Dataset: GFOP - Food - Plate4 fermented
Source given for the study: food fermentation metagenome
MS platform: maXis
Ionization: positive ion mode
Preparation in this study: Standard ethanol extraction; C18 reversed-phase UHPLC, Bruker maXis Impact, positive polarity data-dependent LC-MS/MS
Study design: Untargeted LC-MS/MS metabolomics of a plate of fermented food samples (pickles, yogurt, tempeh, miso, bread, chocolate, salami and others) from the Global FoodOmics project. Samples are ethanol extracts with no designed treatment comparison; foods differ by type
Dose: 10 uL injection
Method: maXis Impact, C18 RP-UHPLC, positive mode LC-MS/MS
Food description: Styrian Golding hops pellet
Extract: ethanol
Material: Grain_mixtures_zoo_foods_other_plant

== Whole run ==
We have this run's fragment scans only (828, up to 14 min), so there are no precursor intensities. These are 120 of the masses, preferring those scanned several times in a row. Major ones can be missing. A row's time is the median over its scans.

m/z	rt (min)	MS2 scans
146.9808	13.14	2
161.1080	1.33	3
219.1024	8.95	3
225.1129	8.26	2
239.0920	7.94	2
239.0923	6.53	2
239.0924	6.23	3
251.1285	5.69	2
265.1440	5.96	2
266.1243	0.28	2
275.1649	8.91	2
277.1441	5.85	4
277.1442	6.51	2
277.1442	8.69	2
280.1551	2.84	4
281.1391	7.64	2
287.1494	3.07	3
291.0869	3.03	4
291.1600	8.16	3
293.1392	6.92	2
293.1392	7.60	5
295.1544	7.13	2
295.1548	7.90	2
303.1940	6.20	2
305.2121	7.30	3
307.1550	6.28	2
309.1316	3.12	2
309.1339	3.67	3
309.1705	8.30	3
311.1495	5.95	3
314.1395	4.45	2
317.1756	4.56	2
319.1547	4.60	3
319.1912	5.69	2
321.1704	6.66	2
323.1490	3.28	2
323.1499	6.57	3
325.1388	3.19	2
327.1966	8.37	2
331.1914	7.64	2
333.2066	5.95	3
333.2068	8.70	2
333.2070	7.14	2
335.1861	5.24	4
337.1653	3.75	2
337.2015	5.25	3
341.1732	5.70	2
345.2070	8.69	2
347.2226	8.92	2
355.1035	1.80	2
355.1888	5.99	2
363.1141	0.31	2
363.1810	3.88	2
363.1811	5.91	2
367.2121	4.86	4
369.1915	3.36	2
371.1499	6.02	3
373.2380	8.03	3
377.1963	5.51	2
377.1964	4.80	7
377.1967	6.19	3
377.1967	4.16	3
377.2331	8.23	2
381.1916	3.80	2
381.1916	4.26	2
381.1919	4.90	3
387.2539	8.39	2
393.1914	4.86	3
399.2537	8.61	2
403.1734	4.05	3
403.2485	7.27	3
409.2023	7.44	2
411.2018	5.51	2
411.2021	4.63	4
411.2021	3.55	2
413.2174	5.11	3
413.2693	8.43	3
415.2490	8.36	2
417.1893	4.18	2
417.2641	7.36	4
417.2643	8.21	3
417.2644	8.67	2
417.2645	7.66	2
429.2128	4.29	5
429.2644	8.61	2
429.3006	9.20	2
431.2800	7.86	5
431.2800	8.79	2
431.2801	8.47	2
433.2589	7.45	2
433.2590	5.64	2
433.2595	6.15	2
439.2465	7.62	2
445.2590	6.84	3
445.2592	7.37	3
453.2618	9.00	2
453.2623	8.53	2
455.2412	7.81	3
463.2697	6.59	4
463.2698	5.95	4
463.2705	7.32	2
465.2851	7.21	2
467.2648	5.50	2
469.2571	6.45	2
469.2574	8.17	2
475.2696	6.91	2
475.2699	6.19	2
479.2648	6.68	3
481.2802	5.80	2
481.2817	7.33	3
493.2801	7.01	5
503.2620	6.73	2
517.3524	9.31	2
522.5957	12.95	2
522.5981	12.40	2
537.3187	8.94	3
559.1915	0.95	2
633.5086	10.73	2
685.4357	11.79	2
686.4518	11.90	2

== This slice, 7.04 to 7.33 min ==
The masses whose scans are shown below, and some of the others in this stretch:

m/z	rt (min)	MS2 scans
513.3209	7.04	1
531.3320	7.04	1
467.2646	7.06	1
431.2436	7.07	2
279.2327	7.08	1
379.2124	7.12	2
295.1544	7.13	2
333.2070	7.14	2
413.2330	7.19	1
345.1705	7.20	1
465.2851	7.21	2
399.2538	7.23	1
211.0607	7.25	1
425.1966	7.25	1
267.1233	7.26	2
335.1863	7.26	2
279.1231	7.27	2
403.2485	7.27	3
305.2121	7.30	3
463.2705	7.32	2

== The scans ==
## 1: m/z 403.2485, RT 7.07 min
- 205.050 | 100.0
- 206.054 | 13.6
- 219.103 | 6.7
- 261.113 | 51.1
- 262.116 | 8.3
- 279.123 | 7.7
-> C24H35O5+; most likely C24H34O5 as [M+H]+. No structure assigned. (p = 0.94).
Assigned peaks:
  279.123 = C15H19O5+
  261.113 = C15H17O4+
  219.103 = C13H15O3+
  205.050 = C11H9O4+

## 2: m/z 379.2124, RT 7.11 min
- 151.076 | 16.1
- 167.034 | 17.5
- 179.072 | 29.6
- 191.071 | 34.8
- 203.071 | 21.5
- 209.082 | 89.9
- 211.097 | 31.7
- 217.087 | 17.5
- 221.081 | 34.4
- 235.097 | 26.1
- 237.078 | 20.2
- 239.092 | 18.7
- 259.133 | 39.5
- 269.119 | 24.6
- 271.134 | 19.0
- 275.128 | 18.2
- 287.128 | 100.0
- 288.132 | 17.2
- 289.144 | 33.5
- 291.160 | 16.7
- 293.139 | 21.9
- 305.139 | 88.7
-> C21H31O6+; most likely C21H30O6 as [M+H]+. No structure assigned. (p = 0.96).
Assigned peaks:
  305.139 = C17H21O5+ loss of C4H10O
  293.139 = C16H21O5+ loss of C5H10O
  291.160 = C17H23O4+ loss of C4H8O2
  289.144 = C17H21O4+ loss of C4H10O2
  275.128 = C16H19O4+
  259.133 = C16H19O3+
  239.092 = C12H15O5+
  237.078 = C12H13O5+
  235.097 = C13H15O4+
  217.087 = C13H13O3+
  211.097 = C11H15O4+
  209.082 = C11H13O4+
  203.071 = C12H11O3+
  191.071 = C11H11O3+
  179.072 = C10H11O3+
  167.034 = C8H7O4+
  151.076 = C9H11O2+

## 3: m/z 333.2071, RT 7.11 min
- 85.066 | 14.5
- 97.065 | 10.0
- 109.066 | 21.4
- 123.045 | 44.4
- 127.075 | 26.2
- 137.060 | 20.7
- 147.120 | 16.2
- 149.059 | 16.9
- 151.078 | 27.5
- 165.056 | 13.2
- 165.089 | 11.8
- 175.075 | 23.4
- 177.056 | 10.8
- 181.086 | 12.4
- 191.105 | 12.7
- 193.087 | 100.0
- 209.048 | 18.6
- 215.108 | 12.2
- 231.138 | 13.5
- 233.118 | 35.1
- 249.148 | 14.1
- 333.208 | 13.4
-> C20H29O4+; most likely C20H28O4 as [M+H]+. No structure assigned. (p = 0.71).
Assigned peaks:
  333.208 = C20H29O4+ precursor
  249.148 = C15H21O3+ loss of C5H8O
  233.118 = C14H17O3+
  215.108 = C14H15O2+
  193.087 = C11H13O3+
  181.086 = C10H13O3+
  177.056 = C10H9O3+
  165.056 = C9H9O3+
  137.060 = C8H9O2+
  127.075 = C7H11O2+
  123.045 = C7H7O2+
  109.066 = C7H9O+
  97.065 = C6H9O+
  85.066 = C5H9O+

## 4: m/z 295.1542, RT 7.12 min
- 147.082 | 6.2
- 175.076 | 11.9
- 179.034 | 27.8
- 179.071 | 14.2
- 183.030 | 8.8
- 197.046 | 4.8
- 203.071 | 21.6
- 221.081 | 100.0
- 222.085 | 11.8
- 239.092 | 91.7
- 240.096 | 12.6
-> C16H23O5+; most likely C16H22O5 as [M+H]+. No structure assigned. (p = 0.99).
Assigned peaks:
  239.092 = C12H15O5+ loss of C4H8
  221.081 = C12H13O4+ loss of C4H10O
  197.046 = C9H9O5+ loss of C7H14
  183.030 = C8H7O5+
  179.071 = C10H11O3+
  179.034 = C9H7O4+
  175.076 = C11H11O2+
  147.082 = C10H11O+

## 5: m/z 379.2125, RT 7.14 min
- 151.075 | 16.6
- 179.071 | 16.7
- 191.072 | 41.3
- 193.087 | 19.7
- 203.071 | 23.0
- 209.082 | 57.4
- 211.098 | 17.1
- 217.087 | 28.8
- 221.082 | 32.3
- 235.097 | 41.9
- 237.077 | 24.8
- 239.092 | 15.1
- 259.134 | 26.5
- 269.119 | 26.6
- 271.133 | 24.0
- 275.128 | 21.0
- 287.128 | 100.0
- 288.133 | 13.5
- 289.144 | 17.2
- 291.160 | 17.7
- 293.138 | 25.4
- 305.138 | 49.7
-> C21H31O6+; most likely C21H30O6 as [M+H]+. No structure assigned. (p = 0.96).
Assigned peaks:
  291.160 = C17H23O4+ loss of C4H8O2
  289.144 = C17H21O4+ loss of C4H10O2
  275.128 = C16H19O4+
  259.134 = C16H19O3+
  239.092 = C12H15O5+
  237.077 = C12H13O5+
  235.097 = C13H15O4+
  221.082 = C12H13O4+
  217.087 = C13H13O3+
  211.098 = C11H15O4+
  209.082 = C11H13O4+
  203.071 = C12H11O3+
  193.087 = C11H13O3+
  191.072 = C11H11O3+
  179.071 = C10H11O3+
  151.075 = C9H11O2+

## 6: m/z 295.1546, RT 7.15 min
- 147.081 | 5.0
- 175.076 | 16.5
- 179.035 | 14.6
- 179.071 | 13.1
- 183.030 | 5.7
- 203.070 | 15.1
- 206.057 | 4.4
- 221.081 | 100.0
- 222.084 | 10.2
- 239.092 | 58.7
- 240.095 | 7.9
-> C16H23O5+; most likely C16H22O5 as [M+H]+. No structure assigned. (p = 0.98).
Assigned peaks:
  239.092 = C12H15O5+ loss of C4H8
  221.081 = C12H13O4+ loss of C4H10O
  183.030 = C8H7O5+
  179.071 = C10H11O3+
  179.035 = C9H7O4+
  175.076 = C11H11O2+
  147.081 = C10H11O+

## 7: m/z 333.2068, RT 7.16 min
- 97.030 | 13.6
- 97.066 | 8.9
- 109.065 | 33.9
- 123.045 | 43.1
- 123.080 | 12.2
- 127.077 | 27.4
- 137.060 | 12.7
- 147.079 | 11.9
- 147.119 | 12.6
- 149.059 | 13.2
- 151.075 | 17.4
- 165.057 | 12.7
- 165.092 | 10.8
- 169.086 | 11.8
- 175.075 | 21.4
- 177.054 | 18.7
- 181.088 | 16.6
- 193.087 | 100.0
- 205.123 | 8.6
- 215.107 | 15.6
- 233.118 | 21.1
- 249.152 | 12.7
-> C20H29O4+; most likely C20H28O4 as [M+H]+. No structure assigned. (p = 0.72).
Assigned peaks:
  233.118 = C14H17O3+
  215.107 = C14H15O2+
  205.123 = C13H17O2+
  193.087 = C11H13O3+
  165.092 = C10H13O2+
  137.060 = C8H9O2+
  127.077 = C7H11O2+
  123.045 = C7H7O2+
  109.065 = C7H9O+
  97.066 = C6H9O+

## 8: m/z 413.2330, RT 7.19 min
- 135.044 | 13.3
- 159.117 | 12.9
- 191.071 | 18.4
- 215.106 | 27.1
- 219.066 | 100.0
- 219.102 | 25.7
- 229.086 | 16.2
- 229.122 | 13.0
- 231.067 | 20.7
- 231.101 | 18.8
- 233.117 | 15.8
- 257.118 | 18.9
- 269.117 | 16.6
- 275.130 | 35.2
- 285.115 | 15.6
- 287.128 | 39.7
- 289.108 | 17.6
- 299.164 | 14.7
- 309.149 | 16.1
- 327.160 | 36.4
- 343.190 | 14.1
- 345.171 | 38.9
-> C25H33O5+; most likely C25H32O5 as [M+H]+. No structure assigned. (p = 0.74).
Assigned peaks:
  345.171 = C20H25O5+ loss of C5H8
  327.160 = C20H23O4+ loss of C5H10O
  309.149 = C20H21O3+
  299.164 = C19H23O3+
  289.108 = C16H17O5+
  287.128 = C17H19O4+
  285.115 = C17H17O4+
  275.130 = C16H19O4+
  257.118 = C16H17O3+
  231.067 = C13H11O4+
  229.086 = C14H13O3+
  219.102 = C13H15O3+
  219.066 = C12H11O4+
  191.071 = C11H11O3+
  159.117 = C12H15+
  135.044 = C8H7O2+

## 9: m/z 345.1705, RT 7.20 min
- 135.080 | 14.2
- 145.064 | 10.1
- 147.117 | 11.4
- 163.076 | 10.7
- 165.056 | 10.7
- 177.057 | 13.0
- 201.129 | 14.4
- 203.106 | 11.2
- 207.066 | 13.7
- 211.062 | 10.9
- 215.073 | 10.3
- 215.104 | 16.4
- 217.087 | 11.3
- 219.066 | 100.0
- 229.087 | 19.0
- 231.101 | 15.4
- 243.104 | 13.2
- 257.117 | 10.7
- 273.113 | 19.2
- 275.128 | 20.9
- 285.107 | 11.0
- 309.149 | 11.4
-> The ion is C20H25O5+. (p = 0.99).
Assigned peaks:
  309.149 = C20H21O3+ loss of 2 H2O
  275.128 = C16H19O4+ loss of C4H6O
  273.113 = C16H17O4+ loss of C4H8O
  257.117 = C16H17O3+ loss of C4H8O2
  243.104 = C15H15O3+
  229.087 = C14H13O3+
  219.066 = C12H11O4+
  217.087 = C13H13O3+
  207.066 = C11H11O4+
  201.129 = C14H17O+
  165.056 = C9H9O3+
  163.076 = C10H11O2+

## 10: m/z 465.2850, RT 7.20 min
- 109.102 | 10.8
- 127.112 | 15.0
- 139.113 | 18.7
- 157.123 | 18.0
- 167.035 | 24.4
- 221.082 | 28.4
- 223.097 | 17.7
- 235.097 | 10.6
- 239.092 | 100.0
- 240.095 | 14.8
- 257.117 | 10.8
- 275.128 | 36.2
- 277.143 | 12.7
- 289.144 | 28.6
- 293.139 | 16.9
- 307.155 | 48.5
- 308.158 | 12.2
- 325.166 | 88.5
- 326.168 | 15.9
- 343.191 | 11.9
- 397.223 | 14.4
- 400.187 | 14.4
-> Ion formula probably C26H41O7+. (p = 0.77).
Assigned peaks:
  397.223 = C21H33O7+ loss of C5H8
  325.166 = C17H25O6+
  307.155 = C17H23O5+
  293.139 = C16H21O5+
  289.144 = C17H21O4+
  275.128 = C16H19O4+
  239.092 = C12H15O5+
  235.097 = C13H15O4+
  223.097 = C12H15O4+
  221.082 = C12H13O4+
  167.035 = C8H7O4+
  157.123 = C9H17O2+
  139.113 = C9H15O+
  127.112 = C8H15O+
  109.102 = C8H13+

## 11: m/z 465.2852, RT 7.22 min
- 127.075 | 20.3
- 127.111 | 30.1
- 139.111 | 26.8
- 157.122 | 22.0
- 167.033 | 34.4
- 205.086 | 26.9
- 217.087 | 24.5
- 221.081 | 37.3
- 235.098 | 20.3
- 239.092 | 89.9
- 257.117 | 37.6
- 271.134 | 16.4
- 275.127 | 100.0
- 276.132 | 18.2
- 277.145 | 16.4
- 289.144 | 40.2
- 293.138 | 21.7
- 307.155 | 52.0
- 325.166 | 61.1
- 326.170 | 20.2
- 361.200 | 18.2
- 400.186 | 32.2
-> Ion formula probably C26H41O7+. Another ion of the same compound would help confirm this. (p = 0.71).
Assigned peaks:
  325.166 = C17H25O6+
  307.155 = C17H23O5+
  289.144 = C17H21O4+
  277.145 = C16H21O4+
  239.092 = C12H15O5+
  235.098 = C13H15O4+
  221.081 = C12H13O4+
  217.087 = C13H13O3+
  205.086 = C12H13O3+
  139.111 = C9H15O+
  127.111 = C8H15O+
  127.075 = C7H11O2+

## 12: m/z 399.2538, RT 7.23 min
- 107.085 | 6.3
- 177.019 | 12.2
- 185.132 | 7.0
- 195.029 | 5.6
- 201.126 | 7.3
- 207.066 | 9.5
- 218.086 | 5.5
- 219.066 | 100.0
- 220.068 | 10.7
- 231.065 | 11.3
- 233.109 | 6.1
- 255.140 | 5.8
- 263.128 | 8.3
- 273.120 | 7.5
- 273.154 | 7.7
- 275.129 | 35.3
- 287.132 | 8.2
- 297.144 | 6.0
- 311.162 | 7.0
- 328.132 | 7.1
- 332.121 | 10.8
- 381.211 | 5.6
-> The ion is C25H35O4+. (p = 0.98).
Candidates, with the chance of each:
  21% manoalide, CC(=CCCC1=CCC(C2=CC(=O)OC2O)OC1O)CCC1=C(C)CCCC1(C)C as [M+H-H2O]+
  4% COC1=C(C2CCCC2)Oc2c(CC=C(C)C)c(O)c(CC=C(C)C)c(O)c2C1 as [M+H]+
  75% something else
Assigned peaks:
  275.129 = C16H19O4+
  255.140 = C17H19O2+
  231.065 = C13H11O4+
  219.066 = C12H11O4+
  207.066 = C11H11O4+
  177.019 = C9H5O4+
  107.085 = C8H11+

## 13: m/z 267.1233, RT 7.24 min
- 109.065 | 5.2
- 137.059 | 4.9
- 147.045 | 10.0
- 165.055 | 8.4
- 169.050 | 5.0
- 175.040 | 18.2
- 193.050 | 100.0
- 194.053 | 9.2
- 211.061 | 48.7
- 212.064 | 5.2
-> C14H19O5+; most likely C14H18O5 as [M+H]+. No structure assigned. (p = 0.98).
Assigned peaks:
  211.061 = C10H11O5+ loss of C4H8
  193.050 = C10H9O4+ loss of C4H10O
  169.050 = C8H9O4+ loss of C6H10O
  165.055 = C9H9O3+
  147.045 = C9H7O2+
  109.065 = C7H9O+

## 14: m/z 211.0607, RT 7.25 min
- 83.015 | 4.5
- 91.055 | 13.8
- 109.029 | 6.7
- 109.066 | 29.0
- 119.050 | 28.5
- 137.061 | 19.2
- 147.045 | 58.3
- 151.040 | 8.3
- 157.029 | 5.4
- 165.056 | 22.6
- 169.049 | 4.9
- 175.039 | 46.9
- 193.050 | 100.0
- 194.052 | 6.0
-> The ion is C10H11O5+. (p = 1.00).
Assigned peaks:
  193.050 = C10H9O4+ loss of H2O
  175.039 = C10H7O3+ loss of 2 H2O
  151.040 = C8H7O3+ loss of C2H4O2
  147.045 = C9H7O2+ loss of CH2O2 + H2O
  137.061 = C8H9O2+ loss of C2H2O3
  119.050 = C8H7O+ loss of C2H4O4
  109.066 = C7H9O+
  109.029 = C6H5O2+
  91.055 = C7H7+

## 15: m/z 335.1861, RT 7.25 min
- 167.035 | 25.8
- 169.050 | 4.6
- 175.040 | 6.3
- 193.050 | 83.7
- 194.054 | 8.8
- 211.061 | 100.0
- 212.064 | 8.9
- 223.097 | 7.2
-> C19H27O5+; most likely C19H26O5 as [M+H]+. No structure assigned. (p = 0.79).
Assigned peaks:
  223.097 = C12H15O4+
  211.061 = C10H11O5+
  193.050 = C10H9O4+
  175.040 = C10H7O3+
  169.050 = C8H9O4+
  167.035 = C8H7O4+

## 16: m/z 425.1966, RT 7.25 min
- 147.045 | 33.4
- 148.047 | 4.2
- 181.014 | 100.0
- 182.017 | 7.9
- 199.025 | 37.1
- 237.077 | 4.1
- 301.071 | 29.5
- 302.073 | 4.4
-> C25H29O6+; most likely C25H28O6 as [M+H]+. No structure assigned. (p = 0.72).
Assigned peaks:
  301.071 = C16H13O6+
  237.077 = C12H13O5+
  199.025 = C8H7O6+
  181.014 = C8H5O5+
  147.045 = C9H7O2+

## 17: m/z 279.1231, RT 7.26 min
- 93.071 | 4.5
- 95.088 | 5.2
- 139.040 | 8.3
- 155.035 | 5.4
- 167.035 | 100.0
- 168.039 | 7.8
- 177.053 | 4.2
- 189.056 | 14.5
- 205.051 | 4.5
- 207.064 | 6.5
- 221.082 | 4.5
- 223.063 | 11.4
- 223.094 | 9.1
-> The ion is C15H19O5+. (p = 0.96).
Assigned peaks:
  221.082 = C12H13O4+ loss of C3H6O
  205.051 = C11H9O4+ loss of C4H10O
  189.056 = C11H9O3+ loss of C4H10O2
  167.035 = C8H7O4+
  155.035 = C7H7O4+
  139.040 = C7H7O3+
  93.071 = C7H9+

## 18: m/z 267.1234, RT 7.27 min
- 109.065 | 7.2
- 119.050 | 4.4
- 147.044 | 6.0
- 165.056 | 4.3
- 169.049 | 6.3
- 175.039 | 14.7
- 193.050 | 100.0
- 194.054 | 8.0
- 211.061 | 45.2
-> C14H19O5+; most likely C14H18O5 as [M+H]+. No structure assigned. (p = 0.98).
Assigned peaks:
  211.061 = C10H11O5+ loss of C4H8
  193.050 = C10H9O4+ loss of C4H10O
  165.056 = C9H9O3+
  147.044 = C9H7O2+
  119.050 = C8H7O+
  109.065 = C7H9O+

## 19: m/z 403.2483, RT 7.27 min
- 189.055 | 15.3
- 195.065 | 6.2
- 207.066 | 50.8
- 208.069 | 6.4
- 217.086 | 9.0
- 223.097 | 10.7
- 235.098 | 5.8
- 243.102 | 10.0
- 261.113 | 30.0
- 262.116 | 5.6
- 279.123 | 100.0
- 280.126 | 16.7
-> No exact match. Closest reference: a known compound, CCC(C)C(=O)C1C(=O)C(C)=C2OC(C(C)(O)CCC=C(C)C)CC2(CC=C(C)C)C1=O ([M+H]+ 445.2949), shifted by -42.0470 (-C3H6). Likely C24H34O5, observed as [M+H]+. The scaffold is a hypothesis.
Assigned peaks:
  279.123 = C15H19O5+
  261.113 = C15H17O4+
  235.098 = C13H15O4+
  223.097 = C12H15O4+
  217.086 = C13H13O3+
  207.066 = C11H11O4+
  189.055 = C11H9O3+

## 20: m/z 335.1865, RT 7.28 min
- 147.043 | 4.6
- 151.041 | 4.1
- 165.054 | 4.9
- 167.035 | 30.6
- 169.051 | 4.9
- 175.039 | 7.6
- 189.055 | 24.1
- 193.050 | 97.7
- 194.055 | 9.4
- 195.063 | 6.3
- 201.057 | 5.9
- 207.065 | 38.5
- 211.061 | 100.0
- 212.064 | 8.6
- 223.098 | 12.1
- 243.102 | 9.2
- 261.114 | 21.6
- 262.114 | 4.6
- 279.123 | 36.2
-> C19H27O5+; most likely C19H26O5 as [M+H]+. No structure assigned. (p = 0.76).
Assigned peaks:
  279.123 = C15H19O5+ loss of C4H8
  261.114 = C15H17O4+ loss of C4H10O
  223.098 = C12H15O4+
  211.061 = C10H11O5+
  193.050 = C10H9O4+
  189.055 = C11H9O3+
  175.039 = C10H7O3+
  169.051 = C8H9O4+
  167.035 = C8H7O4+
  151.041 = C8H7O3+

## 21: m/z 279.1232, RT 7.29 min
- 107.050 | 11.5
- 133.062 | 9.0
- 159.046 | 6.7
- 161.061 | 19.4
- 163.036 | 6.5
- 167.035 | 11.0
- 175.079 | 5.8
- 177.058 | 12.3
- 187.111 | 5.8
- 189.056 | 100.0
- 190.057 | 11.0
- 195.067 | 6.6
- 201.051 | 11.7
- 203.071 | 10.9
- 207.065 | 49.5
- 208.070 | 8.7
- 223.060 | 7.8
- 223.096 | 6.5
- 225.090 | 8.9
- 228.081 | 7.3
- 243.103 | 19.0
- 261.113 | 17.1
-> The ion is C15H19O5+. (p = 1.00).
Assigned peaks:
  261.113 = C15H17O4+ loss of H2O
  243.103 = C15H15O3+ loss of 2 H2O
  223.060 = C11H11O5+ loss of C4H8
  207.065 = C11H11O4+ loss of C4H8O
  203.071 = C12H11O3+ loss of C3H8O2
  195.067 = C10H11O4+ loss of C5H8O
  189.056 = C11H9O3+ loss of C4H10O2
  167.035 = C8H7O4+
  161.061 = C10H9O2+
  107.050 = C7H7O+

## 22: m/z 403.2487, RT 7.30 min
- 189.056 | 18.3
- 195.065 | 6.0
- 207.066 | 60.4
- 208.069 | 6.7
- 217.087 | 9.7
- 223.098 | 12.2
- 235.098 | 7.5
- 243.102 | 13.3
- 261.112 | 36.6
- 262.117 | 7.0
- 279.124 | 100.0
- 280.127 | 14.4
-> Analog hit: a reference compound | CCC(C)C(=O)C1C(=O)C(C)=C2OC(C(C)(O)CCC=C(C)C)CC2(CC=C(C)C)C1=O | [M+H]+ | delta -42.0470 | -C3H6. Likely C24H34O5, observed as [M+H]+. The formula is firmer than the structure.
Assigned peaks:
  279.124 = C15H19O5+
  261.112 = C15H17O4+
  235.098 = C13H15O4+
  223.098 = C12H15O4+
  217.087 = C13H13O3+
  207.066 = C11H11O4+
  189.056 = C11H9O3+

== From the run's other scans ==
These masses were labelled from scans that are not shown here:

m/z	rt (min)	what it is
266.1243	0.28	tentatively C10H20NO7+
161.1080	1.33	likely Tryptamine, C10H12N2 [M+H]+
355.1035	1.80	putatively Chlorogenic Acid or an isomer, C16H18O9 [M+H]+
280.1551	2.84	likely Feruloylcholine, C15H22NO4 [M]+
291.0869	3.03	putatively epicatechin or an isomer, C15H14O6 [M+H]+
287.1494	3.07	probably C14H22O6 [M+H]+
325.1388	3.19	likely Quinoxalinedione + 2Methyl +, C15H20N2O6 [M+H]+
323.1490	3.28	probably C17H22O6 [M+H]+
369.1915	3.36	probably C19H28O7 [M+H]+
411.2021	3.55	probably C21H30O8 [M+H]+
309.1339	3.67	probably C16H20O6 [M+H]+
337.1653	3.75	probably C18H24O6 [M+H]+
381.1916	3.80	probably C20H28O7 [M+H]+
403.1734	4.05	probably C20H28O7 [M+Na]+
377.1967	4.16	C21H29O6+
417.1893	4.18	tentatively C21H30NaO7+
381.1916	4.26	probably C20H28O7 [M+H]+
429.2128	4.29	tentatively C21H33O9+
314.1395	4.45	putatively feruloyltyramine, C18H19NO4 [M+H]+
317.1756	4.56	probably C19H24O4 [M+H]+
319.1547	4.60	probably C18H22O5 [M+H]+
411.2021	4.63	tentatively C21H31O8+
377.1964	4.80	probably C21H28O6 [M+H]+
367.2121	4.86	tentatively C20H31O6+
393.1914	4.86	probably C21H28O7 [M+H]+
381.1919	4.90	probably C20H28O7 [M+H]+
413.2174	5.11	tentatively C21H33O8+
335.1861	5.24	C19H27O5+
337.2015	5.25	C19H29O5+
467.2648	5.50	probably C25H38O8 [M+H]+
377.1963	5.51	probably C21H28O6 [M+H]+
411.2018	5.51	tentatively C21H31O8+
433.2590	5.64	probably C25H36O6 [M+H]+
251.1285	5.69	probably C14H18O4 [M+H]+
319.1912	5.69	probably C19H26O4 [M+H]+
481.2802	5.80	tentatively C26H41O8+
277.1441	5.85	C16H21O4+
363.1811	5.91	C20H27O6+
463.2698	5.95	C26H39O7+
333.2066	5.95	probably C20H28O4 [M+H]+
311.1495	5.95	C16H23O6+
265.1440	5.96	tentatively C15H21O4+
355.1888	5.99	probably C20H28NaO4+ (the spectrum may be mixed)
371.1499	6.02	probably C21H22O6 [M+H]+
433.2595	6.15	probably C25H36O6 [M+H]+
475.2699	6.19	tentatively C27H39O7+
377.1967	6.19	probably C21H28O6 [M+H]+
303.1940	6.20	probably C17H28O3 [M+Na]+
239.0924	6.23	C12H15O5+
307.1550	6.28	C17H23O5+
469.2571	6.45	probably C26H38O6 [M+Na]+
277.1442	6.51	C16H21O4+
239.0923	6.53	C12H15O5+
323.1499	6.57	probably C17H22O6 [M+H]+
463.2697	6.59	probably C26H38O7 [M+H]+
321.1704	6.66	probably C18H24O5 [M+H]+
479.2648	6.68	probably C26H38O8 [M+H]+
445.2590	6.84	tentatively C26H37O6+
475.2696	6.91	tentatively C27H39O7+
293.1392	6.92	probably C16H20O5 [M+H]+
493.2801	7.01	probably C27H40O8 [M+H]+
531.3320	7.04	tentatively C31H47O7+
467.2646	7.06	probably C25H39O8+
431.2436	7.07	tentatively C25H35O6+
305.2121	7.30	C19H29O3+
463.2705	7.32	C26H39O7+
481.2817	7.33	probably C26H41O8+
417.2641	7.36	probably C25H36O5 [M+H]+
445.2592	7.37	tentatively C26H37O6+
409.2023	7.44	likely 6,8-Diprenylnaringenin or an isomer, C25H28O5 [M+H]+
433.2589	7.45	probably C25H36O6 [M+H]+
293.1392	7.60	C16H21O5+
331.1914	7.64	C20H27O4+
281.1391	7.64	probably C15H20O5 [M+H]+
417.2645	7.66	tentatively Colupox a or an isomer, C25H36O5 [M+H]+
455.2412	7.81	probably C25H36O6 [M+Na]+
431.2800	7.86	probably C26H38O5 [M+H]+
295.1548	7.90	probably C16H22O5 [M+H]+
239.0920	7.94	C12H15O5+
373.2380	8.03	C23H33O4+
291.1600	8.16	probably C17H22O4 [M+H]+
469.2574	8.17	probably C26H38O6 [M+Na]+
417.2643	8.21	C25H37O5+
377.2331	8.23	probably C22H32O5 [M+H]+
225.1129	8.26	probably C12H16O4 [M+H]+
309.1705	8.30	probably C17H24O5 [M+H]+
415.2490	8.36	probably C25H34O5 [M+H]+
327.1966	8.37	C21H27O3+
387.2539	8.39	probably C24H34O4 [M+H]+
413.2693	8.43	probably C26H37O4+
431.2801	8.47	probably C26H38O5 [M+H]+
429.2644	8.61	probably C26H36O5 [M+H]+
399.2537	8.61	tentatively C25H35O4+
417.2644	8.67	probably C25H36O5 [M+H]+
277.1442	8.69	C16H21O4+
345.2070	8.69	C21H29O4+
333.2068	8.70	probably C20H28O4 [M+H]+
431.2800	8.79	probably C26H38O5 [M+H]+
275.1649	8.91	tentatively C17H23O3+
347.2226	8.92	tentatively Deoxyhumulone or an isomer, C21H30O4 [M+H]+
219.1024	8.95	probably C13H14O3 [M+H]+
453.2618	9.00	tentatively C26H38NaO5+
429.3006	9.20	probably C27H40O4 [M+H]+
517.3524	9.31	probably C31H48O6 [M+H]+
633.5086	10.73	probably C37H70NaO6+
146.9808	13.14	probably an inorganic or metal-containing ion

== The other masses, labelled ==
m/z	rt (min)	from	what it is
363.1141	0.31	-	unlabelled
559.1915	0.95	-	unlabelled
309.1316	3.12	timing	probably [M+Na]+ of the molecule that gives 287.1494 (C14H22O6)
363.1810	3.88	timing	probably [M+H-H2O]+ of the molecule that gives 381.1916 (C20H28O7)
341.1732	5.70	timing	probably [M+Na]+ of the molecule that gives 319.1912 (C19H26O4)
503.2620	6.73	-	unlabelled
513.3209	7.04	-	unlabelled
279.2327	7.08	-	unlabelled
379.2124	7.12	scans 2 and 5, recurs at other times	probably C21H30O6 [M+H]+ (perhaps background, or a peak's tail)
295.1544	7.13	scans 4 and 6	probably C16H22O5 [M+H]+
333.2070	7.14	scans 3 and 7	probably C20H28O4 [M+H]+
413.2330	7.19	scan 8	probably C25H32O5 [M+H]+
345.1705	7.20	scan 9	C20H25O5+
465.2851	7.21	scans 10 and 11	tentatively C26H41O7+
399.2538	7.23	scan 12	C25H35O4+
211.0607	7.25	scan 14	C10H11O5+
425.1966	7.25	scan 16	probably C25H28O6 [M+H]+
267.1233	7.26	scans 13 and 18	probably C14H18O5 [M+H]+
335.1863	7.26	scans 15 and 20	probably C19H26O5 [M+H]+
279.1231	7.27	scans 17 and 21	C15H19O5+
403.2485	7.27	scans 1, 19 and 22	probably C24H34O5 [M+H]+
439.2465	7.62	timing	probably [M+Na]+ of the molecule that gives 417.2645 (tentatively Colupox a or an isomer)
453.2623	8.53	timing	probably [M+Na]+ of the molecule that gives 431.2801 (C26H38O5)
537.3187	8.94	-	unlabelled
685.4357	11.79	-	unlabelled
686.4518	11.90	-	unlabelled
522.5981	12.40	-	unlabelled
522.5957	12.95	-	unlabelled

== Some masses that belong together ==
- At 3.07 min, 2 masses probably come from one molecule, C14H22O6: 287.1494 [M+H]+ and 309.1316 [M+Na]+.
- At 3.80 min, 2 masses probably come from one molecule, C20H28O7: 381.1916 [M+H]+ and 363.1810 [M+H-H2O]+.
- At 5.69 min, 2 masses probably come from one molecule, C19H26O4: 319.1912 [M+H]+ and 341.1732 [M+Na]+.
- At 7.66 min, 2 masses probably come from one molecule, tentatively Colupox a or an isomer (C25H36O5): 417.2645 [M+H]+ and 439.2465 [M+Na]+.
- At 8.47 min, 2 masses probably come from one molecule, C26H38O5: 431.2801 [M+H]+ and 453.2623 [M+Na]+.